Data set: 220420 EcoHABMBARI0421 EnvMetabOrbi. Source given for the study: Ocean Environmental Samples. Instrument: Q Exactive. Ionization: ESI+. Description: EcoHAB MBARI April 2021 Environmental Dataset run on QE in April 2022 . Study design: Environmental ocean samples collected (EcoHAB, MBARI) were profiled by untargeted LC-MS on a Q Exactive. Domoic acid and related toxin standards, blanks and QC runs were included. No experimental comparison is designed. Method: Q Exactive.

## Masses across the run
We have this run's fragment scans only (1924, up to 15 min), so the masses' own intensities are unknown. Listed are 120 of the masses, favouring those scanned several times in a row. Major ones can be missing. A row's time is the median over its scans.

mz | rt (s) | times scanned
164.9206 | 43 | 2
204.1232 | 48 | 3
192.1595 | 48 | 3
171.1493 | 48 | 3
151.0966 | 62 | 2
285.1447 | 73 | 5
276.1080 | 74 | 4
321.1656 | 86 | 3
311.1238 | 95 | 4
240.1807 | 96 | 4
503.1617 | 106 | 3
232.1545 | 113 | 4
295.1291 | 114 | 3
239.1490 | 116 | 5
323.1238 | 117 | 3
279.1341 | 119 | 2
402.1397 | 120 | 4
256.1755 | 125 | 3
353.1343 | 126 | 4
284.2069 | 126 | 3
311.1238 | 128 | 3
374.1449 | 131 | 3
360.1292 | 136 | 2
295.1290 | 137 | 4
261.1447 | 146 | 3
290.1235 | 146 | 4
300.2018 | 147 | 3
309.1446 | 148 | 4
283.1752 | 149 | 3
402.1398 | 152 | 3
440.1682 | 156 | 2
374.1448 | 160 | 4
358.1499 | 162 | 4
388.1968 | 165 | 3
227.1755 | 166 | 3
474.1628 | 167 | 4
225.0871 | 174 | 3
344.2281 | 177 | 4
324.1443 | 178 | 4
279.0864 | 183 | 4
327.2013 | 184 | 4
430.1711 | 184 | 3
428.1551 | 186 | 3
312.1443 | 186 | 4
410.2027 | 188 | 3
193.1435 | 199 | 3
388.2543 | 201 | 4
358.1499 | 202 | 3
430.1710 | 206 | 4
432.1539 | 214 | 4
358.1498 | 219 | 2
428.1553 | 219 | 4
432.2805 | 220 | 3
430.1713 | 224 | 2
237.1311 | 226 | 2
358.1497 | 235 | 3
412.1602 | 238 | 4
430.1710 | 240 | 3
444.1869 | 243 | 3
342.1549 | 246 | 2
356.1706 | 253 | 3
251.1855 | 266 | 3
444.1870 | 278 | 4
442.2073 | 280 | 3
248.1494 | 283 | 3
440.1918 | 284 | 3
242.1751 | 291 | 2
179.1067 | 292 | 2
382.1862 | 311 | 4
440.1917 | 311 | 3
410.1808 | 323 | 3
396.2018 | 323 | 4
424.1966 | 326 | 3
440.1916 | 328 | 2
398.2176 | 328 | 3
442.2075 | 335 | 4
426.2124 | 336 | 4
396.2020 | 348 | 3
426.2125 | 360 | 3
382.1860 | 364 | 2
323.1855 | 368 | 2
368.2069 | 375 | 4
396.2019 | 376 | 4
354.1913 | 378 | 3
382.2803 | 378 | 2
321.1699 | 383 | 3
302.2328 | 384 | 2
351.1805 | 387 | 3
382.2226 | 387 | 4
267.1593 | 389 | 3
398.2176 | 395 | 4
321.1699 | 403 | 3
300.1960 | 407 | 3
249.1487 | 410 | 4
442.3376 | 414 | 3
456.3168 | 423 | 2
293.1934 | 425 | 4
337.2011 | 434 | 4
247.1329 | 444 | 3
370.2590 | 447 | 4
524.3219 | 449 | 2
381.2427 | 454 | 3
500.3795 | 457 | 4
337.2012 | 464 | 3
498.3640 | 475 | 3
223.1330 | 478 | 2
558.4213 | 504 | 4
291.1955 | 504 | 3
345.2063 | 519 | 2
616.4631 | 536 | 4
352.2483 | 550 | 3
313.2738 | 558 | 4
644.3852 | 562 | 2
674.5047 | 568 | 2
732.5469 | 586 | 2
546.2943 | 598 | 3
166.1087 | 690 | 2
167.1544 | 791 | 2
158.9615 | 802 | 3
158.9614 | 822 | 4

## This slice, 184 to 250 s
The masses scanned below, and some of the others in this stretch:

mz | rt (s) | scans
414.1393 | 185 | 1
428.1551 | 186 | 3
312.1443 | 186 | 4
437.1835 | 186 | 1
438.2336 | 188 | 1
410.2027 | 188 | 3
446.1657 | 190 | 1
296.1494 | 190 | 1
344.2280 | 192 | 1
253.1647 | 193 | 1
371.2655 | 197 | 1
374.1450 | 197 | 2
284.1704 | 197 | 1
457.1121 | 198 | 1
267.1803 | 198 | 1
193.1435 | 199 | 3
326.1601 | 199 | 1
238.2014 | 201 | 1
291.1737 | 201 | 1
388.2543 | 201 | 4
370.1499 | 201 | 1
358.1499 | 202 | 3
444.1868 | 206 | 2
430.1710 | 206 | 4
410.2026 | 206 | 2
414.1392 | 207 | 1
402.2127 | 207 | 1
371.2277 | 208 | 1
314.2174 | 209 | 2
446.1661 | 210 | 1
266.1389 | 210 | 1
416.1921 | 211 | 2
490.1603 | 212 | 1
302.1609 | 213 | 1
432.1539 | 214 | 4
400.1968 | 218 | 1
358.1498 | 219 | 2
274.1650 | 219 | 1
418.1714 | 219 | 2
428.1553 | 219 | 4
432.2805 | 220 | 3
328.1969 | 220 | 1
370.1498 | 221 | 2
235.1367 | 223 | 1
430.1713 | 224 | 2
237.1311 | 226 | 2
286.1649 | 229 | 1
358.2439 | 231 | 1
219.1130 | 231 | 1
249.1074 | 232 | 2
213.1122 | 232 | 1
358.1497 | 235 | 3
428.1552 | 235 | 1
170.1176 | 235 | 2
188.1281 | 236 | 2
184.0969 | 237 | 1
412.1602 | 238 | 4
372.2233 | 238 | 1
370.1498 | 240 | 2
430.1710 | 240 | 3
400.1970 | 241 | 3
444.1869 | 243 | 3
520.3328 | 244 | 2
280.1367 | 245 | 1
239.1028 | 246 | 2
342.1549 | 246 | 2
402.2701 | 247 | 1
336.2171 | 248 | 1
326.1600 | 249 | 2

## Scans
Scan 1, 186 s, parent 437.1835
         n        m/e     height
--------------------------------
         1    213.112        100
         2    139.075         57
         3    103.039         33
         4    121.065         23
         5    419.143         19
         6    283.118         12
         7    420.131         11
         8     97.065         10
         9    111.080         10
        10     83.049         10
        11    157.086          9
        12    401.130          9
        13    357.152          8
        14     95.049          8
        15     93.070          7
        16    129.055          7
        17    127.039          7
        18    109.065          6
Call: Low-mass fragments fit 157.086 C8H13O3+, 129.055 C6H9O3+, 127.039 C6H7O3+, 121.065 C8H9O+, 111.080 C7H11O+, 109.065 C7H9O+, 103.039 C4H7O3+, 97.065 C6H9O+, 95.049 C6H7O+, 93.070 C7H9+, 83.049 C5H7O+. Candidate ion formulas, none certain: C26H26N2NaO3+, score 0.09.

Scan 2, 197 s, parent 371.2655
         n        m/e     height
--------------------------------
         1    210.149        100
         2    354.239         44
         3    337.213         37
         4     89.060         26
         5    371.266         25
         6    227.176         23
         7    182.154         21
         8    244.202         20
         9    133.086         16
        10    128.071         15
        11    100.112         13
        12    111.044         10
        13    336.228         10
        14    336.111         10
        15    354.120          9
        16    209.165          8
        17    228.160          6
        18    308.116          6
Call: Likely formula C18H34N4O4 ([M+H]+, ion C18H35N4O4+).
Ranked candidates for C18H34N4O4 [M+H]+: N'-[6-[(6-amino-6-oxohexanoyl)amino]hexyl]hexanediamide, NC(=O)CCCCC(=O)NCCCCCCNC(=O)CCCCC(N)=O 0.49; other 0.51
Peak assignments: m/z 100.112 C6H14N+; m/z 111.044 C6H7O2+; m/z 128.071 C6H10NO2+; m/z 182.154 C11H20NO+; m/z 209.165 C12H21N2O+; m/z 210.149 C12H20NO2+; m/z 227.176 C12H23N2O2+; m/z 228.160 C12H22NO3+; m/z 244.202 C12H26N3O2+; m/z 336.228 C18H30N3O3+; m/z 354.239 C18H32N3O4+; m/z 371.266 C18H35N4O4+ (precursor)

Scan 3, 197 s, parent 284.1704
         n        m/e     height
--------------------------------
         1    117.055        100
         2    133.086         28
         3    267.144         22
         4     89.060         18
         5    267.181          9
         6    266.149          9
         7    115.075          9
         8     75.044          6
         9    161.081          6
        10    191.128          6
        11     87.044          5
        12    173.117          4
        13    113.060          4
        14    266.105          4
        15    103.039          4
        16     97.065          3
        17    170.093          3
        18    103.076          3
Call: Likely formula C11H22O7 ([M+NH4]+, ion C11H26NO7+).
Peak assignments: m/z 75.044 C3H7O2+; m/z 87.044 C4H7O2+; m/z 89.060 C4H9O2+; m/z 113.060 C6H9O2+; m/z 115.075 C6H11O2+; m/z 117.055 C5H9O3+; m/z 133.086 C6H13O3+; m/z 173.117 C9H17O3+; m/z 191.128 C9H19O4+; m/z 267.144 C11H23O7+

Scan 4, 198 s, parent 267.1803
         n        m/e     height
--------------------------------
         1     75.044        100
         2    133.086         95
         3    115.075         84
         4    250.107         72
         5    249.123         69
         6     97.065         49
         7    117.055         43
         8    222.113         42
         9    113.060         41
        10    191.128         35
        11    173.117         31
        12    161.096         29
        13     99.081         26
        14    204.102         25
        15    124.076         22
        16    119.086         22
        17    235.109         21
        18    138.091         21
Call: Candidate ion formulas, none certain: C12H27O6+, score 0.81. The first would be C12H26O6 as [M+H]+. Assuming C12H27O6+: fragment formulas: 191.128 C9H19O4+, 173.117 C9H17O3+, 133.086 C6H13O3+, 119.086 C9H11+, 117.055 C5H9O3+, 115.075 C6H11O2+, 113.060 C6H9O2+, 99.081 C6H11O+, 97.065 C6H9O+, 75.044 C3H7O2+.

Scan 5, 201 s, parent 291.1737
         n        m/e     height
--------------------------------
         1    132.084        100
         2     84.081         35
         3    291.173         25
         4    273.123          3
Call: Likely formula C13H26N2O3S ([M+H]+, ion C13H27N2O3S+).
Peak assignments: m/z 84.081 C5H10N+; m/z 132.084 C6H14NS+; m/z 291.173 C13H27N2O3S+ (precursor)

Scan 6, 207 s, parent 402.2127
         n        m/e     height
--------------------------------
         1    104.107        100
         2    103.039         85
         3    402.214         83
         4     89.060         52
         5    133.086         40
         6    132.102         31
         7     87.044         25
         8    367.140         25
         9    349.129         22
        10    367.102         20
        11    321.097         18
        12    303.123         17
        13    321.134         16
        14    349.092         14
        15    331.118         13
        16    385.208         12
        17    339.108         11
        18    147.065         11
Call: Low-mass fragments fit 147.065 C6H11O4+, 133.086 C6H13O3+, 132.102 C6H14NO2+, 104.107 C5H14NO+, 103.039 C4H7O3+, 89.060 C4H9O2+, 87.044 C4H7O2+. Possible markers: 133.086 (polyethylene glycol unit), 104.107 (choline), 89.060 (polyethylene glycol unit). Candidate ion formulas, none certain: C19H32NO8+, score 0.25.

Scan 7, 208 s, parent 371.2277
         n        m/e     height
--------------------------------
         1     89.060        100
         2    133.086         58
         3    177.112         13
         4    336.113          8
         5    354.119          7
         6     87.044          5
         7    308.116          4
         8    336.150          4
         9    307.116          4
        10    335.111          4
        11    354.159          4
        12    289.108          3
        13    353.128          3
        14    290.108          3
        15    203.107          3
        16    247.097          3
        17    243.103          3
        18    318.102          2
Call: [M+H]+ of C16H34O9; best candidate, uncertain: Octaethylene glycol, OCCOCCOCCOCCOCCOCCOCCOCCO.
Ranked candidates for C16H34O9 [M+H]+: Octaethylene glycol, OCCOCCOCCOCCOCCOCCOCCOCCO 0.65; other 0.35
Peak assignments: m/z 87.044 C4H7O2+; m/z 89.060 C4H9O2+; m/z 133.086 C6H13O3+; m/z 177.112 C8H17O4+

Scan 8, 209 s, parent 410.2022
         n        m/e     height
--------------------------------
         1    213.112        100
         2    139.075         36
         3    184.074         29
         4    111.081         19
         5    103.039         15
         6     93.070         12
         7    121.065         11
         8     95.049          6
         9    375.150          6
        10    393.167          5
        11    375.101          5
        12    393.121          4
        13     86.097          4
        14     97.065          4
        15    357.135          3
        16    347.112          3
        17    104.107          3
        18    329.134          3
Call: Candidate ion formulas, none certain: C17H32NO10+, score 0.67. The first would be C17H28O10 as [M+NH4]+. Assuming C17H32NO10+: fragments: 213.112 C11H17O4+, 139.075 C8H11O2+, 121.065 C8H9O+, 111.081 C7H11O+, 103.039 C4H7O3+, 95.049 C6H7O+, 93.070 C7H9+.

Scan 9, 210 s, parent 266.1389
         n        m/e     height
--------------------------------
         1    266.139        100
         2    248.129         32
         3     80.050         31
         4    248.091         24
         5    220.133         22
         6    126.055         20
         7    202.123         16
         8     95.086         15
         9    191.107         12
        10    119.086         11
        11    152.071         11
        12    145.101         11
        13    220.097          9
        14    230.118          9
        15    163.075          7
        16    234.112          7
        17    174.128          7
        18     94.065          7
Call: Composition C14H20NO4+; not identified further.
Peak assignments: m/z 80.050 C5H6N+; m/z 94.065 C6H8N+; m/z 95.086 C7H11+; m/z 119.086 C9H11+; m/z 126.055 C6H8NO2+; m/z 145.101 C11H13+; m/z 152.071 C8H10NO2+; m/z 163.075 C10H11O2+; m/z 174.128 C12H16N+; m/z 191.107 C12H15O2+; m/z 202.123 C13H16NO+; m/z 220.097 C12H14NO3+; m/z 220.133 C13H18NO2+; m/z 230.118 C14H16NO2+; m/z 234.112 C13H16NO3+; m/z 248.129 C14H18NO3+; m/z 266.139 C14H20NO4+ (precursor)

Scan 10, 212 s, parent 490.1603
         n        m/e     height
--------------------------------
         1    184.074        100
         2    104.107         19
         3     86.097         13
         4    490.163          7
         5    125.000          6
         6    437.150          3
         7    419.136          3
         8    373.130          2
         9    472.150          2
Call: Low-mass fragments fit 104.107 C5H14NO+, 86.097 C5H12N+. Possible markers: 104.107 (choline).

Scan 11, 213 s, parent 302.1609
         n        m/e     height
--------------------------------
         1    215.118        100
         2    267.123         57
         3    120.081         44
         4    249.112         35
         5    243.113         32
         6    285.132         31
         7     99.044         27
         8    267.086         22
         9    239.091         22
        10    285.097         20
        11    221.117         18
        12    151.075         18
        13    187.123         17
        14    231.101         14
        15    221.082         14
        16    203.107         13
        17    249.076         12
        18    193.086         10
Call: Low-mass fragments fit 151.075 C9H11O2+, 120.081 C8H10N+, 99.044 C5H7O2+. Possible markers: 120.081 (phenylalanine immonium).

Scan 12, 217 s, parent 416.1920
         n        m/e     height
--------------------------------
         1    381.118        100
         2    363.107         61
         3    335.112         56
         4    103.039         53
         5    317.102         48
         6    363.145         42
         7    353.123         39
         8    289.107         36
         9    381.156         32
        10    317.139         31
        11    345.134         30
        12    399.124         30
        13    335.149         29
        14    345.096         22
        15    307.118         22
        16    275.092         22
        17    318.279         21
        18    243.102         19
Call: Likely formula C19H26O9 ([M+NH4]+, ion C19H30NO9+).
Peak assignments: m/z 103.039 C4H7O3+; m/z 289.107 C16H17O5+; m/z 307.118 C16H19O6+; m/z 317.102 C17H17O6+; m/z 317.139 C18H21O5+; m/z 335.112 C17H19O7+; m/z 335.149 C18H23O6+; m/z 345.134 C19H21O6+; m/z 353.123 C17H21O8+; m/z 363.145 C19H23O7+

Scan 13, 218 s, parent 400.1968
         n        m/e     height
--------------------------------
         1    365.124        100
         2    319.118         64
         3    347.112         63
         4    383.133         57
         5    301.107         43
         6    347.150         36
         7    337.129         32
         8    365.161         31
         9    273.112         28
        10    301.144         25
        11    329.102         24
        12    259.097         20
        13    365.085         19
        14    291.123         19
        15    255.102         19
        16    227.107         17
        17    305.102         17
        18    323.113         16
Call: Likely formula C19H26O8 ([M+NH4]+, ion C19H30NO8+).
Peak assignments: m/z 255.102 C16H15O3+; m/z 273.112 C16H17O4+; m/z 291.123 C16H19O5+; m/z 301.107 C17H17O5+; m/z 301.144 C18H21O4+; m/z 305.102 C16H17O6+; m/z 319.118 C17H19O6+; m/z 323.113 C16H19O7+; m/z 337.129 C17H21O7+; m/z 347.150 C19H23O6+

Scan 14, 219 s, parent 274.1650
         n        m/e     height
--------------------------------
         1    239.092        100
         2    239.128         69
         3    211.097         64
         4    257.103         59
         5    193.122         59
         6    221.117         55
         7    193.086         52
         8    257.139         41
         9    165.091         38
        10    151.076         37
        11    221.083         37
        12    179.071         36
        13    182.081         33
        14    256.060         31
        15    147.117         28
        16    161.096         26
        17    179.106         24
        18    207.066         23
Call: Likely formula C13H20O5 ([M+NH4]+, ion C13H24NO5+). This scan alone may not settle the call.
Peak assignments: m/z 147.117 C11H15+; m/z 161.096 C11H13O+; m/z 165.091 C10H13O2+; m/z 179.071 C10H11O3+; m/z 179.106 C11H15O2+; m/z 193.086 C11H13O3+; m/z 193.122 C12H17O2+; m/z 211.097 C11H15O4+; m/z 221.117 C13H17O3+; m/z 239.128 C13H19O4+; m/z 257.139 C13H21O5+

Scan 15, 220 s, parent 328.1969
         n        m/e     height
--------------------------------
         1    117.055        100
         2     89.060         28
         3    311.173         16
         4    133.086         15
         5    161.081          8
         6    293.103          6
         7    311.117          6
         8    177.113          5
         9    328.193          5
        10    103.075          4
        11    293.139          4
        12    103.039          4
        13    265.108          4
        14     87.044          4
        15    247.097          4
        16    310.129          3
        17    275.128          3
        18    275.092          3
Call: Tentatively COC(=O)COCCOCCOCCOCCOCCO or a related isomer (C13H26O8, [M+NH4]+).
Ranked candidates for C13H26O8 [M+NH4]+: COC(=O)COCCOCCOCCOCCOCCO 0.24; other 0.76
Peak assignments: m/z 87.044 C4H7O2+; m/z 89.060 C4H9O2+; m/z 103.039 C4H7O3+; m/z 103.075 C5H11O2+; m/z 117.055 C5H9O3+; m/z 133.086 C6H13O3+; m/z 161.081 C7H13O4+; m/z 177.113 C8H17O4+; m/z 328.193 C13H30NO8+ (precursor)

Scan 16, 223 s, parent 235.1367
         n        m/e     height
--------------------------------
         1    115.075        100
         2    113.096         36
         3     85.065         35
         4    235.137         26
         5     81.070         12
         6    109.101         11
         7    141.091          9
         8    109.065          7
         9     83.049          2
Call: Candidate ion formulas, none certain: C11H23O3S+, score 0.66. The first would be C11H22O3S as [M+H]+. Assuming C11H23O3S+: fragment formulas: 141.091 C8H13O2+, 115.075 C6H11O2+, 113.096 C7H13O+, 109.101 C8H13+, 109.065 C7H9O+, 85.065 C5H9O+, 81.070 C6H9+.

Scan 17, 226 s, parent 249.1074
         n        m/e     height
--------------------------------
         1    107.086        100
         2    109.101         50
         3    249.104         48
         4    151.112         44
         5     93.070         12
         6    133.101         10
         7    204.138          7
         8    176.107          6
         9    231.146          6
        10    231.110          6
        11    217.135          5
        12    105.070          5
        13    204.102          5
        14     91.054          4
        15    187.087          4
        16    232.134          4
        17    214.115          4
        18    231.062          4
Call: Low-mass fragments fit 133.101 C10H13+, 109.101 C8H13+, 107.086 C8H11+, 105.070 C8H9+, 93.070 C7H9+. Candidate ion formulas, none certain: C12H22ClOS+, score 0.39.

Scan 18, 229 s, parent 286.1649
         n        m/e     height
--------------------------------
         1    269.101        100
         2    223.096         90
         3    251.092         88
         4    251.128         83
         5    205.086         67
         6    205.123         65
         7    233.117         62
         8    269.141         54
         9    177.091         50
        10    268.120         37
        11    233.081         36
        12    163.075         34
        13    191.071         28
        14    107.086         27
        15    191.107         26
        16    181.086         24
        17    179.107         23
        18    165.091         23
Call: Composition C14H24NO5+; not identified further.
Peak assignments: m/z 107.086 C8H11+; m/z 165.091 C10H13O2+; m/z 177.091 C11H13O2+; m/z 179.107 C11H15O2+; m/z 181.086 C10H13O3+; m/z 191.071 C11H11O3+; m/z 191.107 C12H15O2+; m/z 205.086 C12H13O3+; m/z 205.123 C13H17O2+; m/z 223.096 C12H15O4+; m/z 233.117 C14H17O3+; m/z 251.128 C14H19O4+

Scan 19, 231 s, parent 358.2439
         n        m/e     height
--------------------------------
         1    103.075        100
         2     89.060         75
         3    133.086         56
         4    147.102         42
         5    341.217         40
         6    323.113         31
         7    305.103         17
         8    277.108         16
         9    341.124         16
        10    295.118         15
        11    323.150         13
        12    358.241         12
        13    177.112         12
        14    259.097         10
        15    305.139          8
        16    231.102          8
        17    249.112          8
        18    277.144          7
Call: Tentatively COCCOCCOCCOCCOCCOCCOCCO or a related isomer (C15H32O8, [M+NH4]+). Likely class: Organooxygen compounds.
Ranked candidates for C15H32O8 [M+NH4]+: COCCOCCOCCOCCOCCOCCOCCO 0.40; other 0.60
Peak assignments: m/z 89.060 C4H9O2+; m/z 103.075 C5H11O2+; m/z 133.086 C6H13O3+; m/z 147.102 C7H15O3+; m/z 177.112 C8H17O4+; m/z 341.217 C15H33O8+; m/z 358.241 C15H36NO8+ (precursor)

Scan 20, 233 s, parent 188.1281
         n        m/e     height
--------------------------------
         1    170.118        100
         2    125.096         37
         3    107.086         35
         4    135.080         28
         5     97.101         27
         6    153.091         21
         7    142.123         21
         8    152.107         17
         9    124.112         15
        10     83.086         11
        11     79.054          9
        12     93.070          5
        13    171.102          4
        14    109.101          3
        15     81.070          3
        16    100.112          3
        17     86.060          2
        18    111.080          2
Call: [M+H]+ of C9H17NO3; best candidate, uncertain: 9-amino-9-oxononanoic acid, NC(=O)CCCCCCCC(=O)O.
Ranked candidates for C9H17NO3 [M+H]+: 9-amino-9-oxononanoic acid, NC(=O)CCCCCCCC(=O)O 0.53; 8-amino-7-oxononanoic acid, CC(N)C(=O)CCCCCC(=O)O 0.07; 8-amino-2-methyl-8-oxooctanoic acid, CC(CCCCCC(N)=O)C(=O)O 0.05; other 0.35
Peak assignments: m/z 79.054 C6H7+; m/z 83.086 C6H11+; m/z 93.070 C7H9+; m/z 97.101 C7H13+; m/z 107.086 C8H11+; m/z 124.112 C8H14N+; m/z 125.096 C8H13O+; m/z 135.080 C9H11O+; m/z 142.123 C8H16NO+; m/z 152.107 C9H14NO+; m/z 153.091 C9H13O2+; m/z 170.118 C9H16NO2+; m/z 171.102 C9H15O3+

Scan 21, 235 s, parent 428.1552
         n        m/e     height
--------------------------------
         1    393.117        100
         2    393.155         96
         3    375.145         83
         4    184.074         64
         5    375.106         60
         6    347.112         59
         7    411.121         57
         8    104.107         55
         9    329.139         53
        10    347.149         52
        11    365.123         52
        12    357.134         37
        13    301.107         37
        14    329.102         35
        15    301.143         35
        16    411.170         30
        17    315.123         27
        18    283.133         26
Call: Mass differences fit H2O + NH3 to 393.117. Low-mass fragments fit 104.107 C5H14NO+. Possible markers: 104.107 (choline).

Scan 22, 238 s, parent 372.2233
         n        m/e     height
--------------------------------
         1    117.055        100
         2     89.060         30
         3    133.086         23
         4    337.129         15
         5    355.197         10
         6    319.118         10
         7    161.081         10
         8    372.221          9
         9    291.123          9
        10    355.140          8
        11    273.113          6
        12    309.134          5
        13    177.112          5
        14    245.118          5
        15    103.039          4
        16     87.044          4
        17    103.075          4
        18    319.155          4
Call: Tentatively COC(=O)COCCOCCOCCOCCOCCOCCO or a related isomer (C15H30O9, [M+NH4]+).
Ranked candidates for C15H30O9 [M+NH4]+: COC(=O)COCCOCCOCCOCCOCCOCCO 0.17; O=C(O)CCOCCOCCOCCOCCOCCOCCO 0.04; other 0.79
Peak assignments: m/z 89.060 C4H9O2+; m/z 103.039 C4H7O3+; m/z 117.055 C5H9O3+; m/z 133.086 C6H13O3+; m/z 161.081 C7H13O4+; m/z 177.112 C8H17O4+; m/z 355.197 C15H31O9+; m/z 372.221 C15H34NO9+ (precursor)

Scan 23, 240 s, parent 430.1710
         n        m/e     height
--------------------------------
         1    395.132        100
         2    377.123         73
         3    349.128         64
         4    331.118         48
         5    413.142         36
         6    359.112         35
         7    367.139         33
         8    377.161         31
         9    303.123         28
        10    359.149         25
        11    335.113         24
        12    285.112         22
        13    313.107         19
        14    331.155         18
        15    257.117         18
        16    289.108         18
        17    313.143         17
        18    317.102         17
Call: Likely formula C19H24O10 ([M+NH4]+, ion C19H28NO10+).
Peak assignments: m/z 257.117 C16H17O3+; m/z 285.112 C17H17O4+; m/z 289.108 C16H17O5+; m/z 303.123 C17H19O5+; m/z 313.107 C18H17O5+; m/z 317.102 C17H17O6+; m/z 331.118 C18H19O6+; m/z 335.113 C17H19O7+; m/z 349.128 C18H21O7+; m/z 359.112 C19H19O7+; m/z 367.139 C18H23O8+; m/z 377.123 C19H21O8+

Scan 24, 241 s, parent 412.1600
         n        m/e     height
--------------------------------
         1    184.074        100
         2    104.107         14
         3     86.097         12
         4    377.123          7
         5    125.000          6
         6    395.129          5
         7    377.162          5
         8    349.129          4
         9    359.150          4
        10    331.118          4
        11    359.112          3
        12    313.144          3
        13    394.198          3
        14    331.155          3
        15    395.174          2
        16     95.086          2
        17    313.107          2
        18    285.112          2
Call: Candidate ion formulas, none certain: C19H26NO9+, score 0.54. The first would be C19H25NO9 as [M+H]+. Assuming C19H26NO9+: fragment formulas: 377.123 C19H21O8+, 104.107 C5H14NO+, 86.097 C5H12N+.

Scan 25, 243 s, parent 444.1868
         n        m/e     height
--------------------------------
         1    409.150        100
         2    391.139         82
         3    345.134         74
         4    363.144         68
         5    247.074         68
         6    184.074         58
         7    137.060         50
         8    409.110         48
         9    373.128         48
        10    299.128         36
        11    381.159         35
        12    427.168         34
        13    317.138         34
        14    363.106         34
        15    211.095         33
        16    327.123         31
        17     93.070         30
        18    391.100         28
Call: Mass differences fit H2O + NH3 to 409.150. Low-mass fragments fit 137.060 C8H9O2+, 93.070 C7H9+.

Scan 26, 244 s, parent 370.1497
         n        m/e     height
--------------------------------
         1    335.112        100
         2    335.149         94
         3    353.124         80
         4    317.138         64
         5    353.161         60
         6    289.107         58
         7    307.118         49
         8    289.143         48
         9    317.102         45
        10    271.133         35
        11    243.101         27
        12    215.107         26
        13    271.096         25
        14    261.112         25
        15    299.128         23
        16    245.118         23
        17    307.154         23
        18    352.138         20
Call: Likely formula C17H20O8 ([M+NH4]+, ion C17H24NO8+).
Peak assignments: m/z 215.107 C14H15O2+; m/z 243.101 C15H15O3+; m/z 245.118 C15H17O3+; m/z 261.112 C15H17O4+; m/z 271.096 C16H15O4+; m/z 289.107 C16H17O5+; m/z 307.118 C16H19O6+; m/z 317.102 C17H17O6+; m/z 335.112 C17H19O7+; m/z 353.124 C17H21O8+

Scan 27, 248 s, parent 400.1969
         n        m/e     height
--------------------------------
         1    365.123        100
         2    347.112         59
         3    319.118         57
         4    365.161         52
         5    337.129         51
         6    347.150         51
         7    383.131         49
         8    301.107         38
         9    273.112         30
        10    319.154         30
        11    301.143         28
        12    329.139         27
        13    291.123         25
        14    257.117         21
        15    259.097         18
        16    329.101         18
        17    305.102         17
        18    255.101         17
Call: Likely formula C19H26O8 ([M+NH4]+, ion C19H30NO8+).
Peak assignments: m/z 255.101 C16H15O3+; m/z 257.117 C16H17O3+; m/z 273.112 C16H17O4+; m/z 291.123 C16H19O5+; m/z 301.107 C17H17O5+; m/z 301.143 C18H21O4+; m/z 305.102 C16H17O6+; m/z 319.118 C17H19O6+; m/z 319.154 C18H23O5+; m/z 329.139 C19H21O5+; m/z 337.129 C17H21O7+; m/z 347.150 C19H23O6+

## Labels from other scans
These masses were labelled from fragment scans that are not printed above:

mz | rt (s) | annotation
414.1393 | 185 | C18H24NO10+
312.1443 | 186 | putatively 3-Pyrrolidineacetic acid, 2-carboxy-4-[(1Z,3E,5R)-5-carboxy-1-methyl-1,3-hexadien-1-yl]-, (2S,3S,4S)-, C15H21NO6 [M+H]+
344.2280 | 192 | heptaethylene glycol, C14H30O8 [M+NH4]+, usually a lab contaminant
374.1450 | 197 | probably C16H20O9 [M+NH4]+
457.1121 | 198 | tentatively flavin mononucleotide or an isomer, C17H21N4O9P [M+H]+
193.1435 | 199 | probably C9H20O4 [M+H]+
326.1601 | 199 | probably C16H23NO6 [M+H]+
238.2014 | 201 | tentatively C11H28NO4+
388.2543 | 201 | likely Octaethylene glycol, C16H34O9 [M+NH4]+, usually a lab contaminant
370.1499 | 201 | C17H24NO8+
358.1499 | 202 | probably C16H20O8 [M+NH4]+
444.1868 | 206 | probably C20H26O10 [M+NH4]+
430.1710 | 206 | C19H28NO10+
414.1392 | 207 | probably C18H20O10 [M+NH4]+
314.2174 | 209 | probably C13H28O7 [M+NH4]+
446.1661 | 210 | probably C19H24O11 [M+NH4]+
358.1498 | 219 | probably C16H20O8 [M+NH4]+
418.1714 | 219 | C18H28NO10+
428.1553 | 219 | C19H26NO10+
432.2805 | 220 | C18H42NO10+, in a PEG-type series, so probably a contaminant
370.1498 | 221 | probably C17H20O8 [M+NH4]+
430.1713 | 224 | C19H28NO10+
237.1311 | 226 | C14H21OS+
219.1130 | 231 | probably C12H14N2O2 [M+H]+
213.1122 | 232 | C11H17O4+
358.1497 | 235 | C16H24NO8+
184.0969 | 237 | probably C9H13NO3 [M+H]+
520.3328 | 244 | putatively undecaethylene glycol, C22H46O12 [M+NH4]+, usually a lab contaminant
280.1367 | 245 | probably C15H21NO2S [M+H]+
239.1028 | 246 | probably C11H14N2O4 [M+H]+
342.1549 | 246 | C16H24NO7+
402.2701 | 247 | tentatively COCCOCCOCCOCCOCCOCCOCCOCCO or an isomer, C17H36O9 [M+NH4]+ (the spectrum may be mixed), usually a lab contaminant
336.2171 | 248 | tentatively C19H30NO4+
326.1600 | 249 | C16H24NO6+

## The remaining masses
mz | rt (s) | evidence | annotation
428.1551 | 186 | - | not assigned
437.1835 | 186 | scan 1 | not assigned
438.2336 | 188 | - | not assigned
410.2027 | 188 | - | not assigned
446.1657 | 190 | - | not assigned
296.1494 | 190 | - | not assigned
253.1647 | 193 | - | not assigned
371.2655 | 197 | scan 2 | probably C18H34N4O4 [M+H]+
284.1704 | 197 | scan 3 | probably C11H22O7 [M+NH4]+
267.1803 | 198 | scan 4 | not assigned
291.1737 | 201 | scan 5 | probably C13H26N2O3S [M+H]+
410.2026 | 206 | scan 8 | not assigned
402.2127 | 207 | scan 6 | not assigned
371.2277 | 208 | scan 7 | tentatively Octaethylene glycol, C16H34O9 [M+H]+, usually a lab contaminant
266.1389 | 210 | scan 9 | C14H20NO4+
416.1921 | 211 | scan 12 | probably C19H26O9 [M+NH4]+
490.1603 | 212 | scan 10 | not assigned
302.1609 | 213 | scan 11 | not assigned
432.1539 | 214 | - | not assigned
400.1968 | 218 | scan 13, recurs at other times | probably C19H26O8 [M+NH4]+ (perhaps background, or a peak's tail)
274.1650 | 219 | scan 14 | probably C13H20O5 [M+NH4]+
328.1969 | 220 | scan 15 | tentatively COC(=O)COCCOCCOCCOCCOCCO or an isomer, C13H26O8 [M+NH4]+, usually a lab contaminant
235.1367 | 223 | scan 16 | not assigned
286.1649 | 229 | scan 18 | C14H24NO5+
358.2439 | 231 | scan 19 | tentatively COCCOCCOCCOCCOCCOCCOCCO or an isomer, C15H32O8 [M+NH4]+, usually a lab contaminant
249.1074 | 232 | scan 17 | not assigned
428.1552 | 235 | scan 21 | not assigned
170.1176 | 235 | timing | probably [M+H-H2O]+ of the molecule that gives 188.1281 (tentatively 9-amino-9-oxononanoic acid)
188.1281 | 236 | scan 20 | tentatively 9-amino-9-oxononanoic acid, C9H17NO3 [M+H]+
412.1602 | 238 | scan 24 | not assigned
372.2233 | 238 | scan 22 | tentatively COC(=O)COCCOCCOCCOCCOCCOCCO or an isomer, C15H30O9 [M+NH4]+, usually a lab contaminant
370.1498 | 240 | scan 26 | probably C17H20O8 [M+NH4]+
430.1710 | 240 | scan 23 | probably C19H24O10 [M+NH4]+
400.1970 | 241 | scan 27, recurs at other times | probably C19H26O8 [M+NH4]+ (perhaps background, or a peak's tail)
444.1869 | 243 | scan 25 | not assigned

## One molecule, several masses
- At 236 s, 2 masses probably come from one molecule, tentatively 9-amino-9-oxononanoic acid (C9H17NO3): 188.1281 [M+H]+ and 170.1176 [M+H-H2O]+.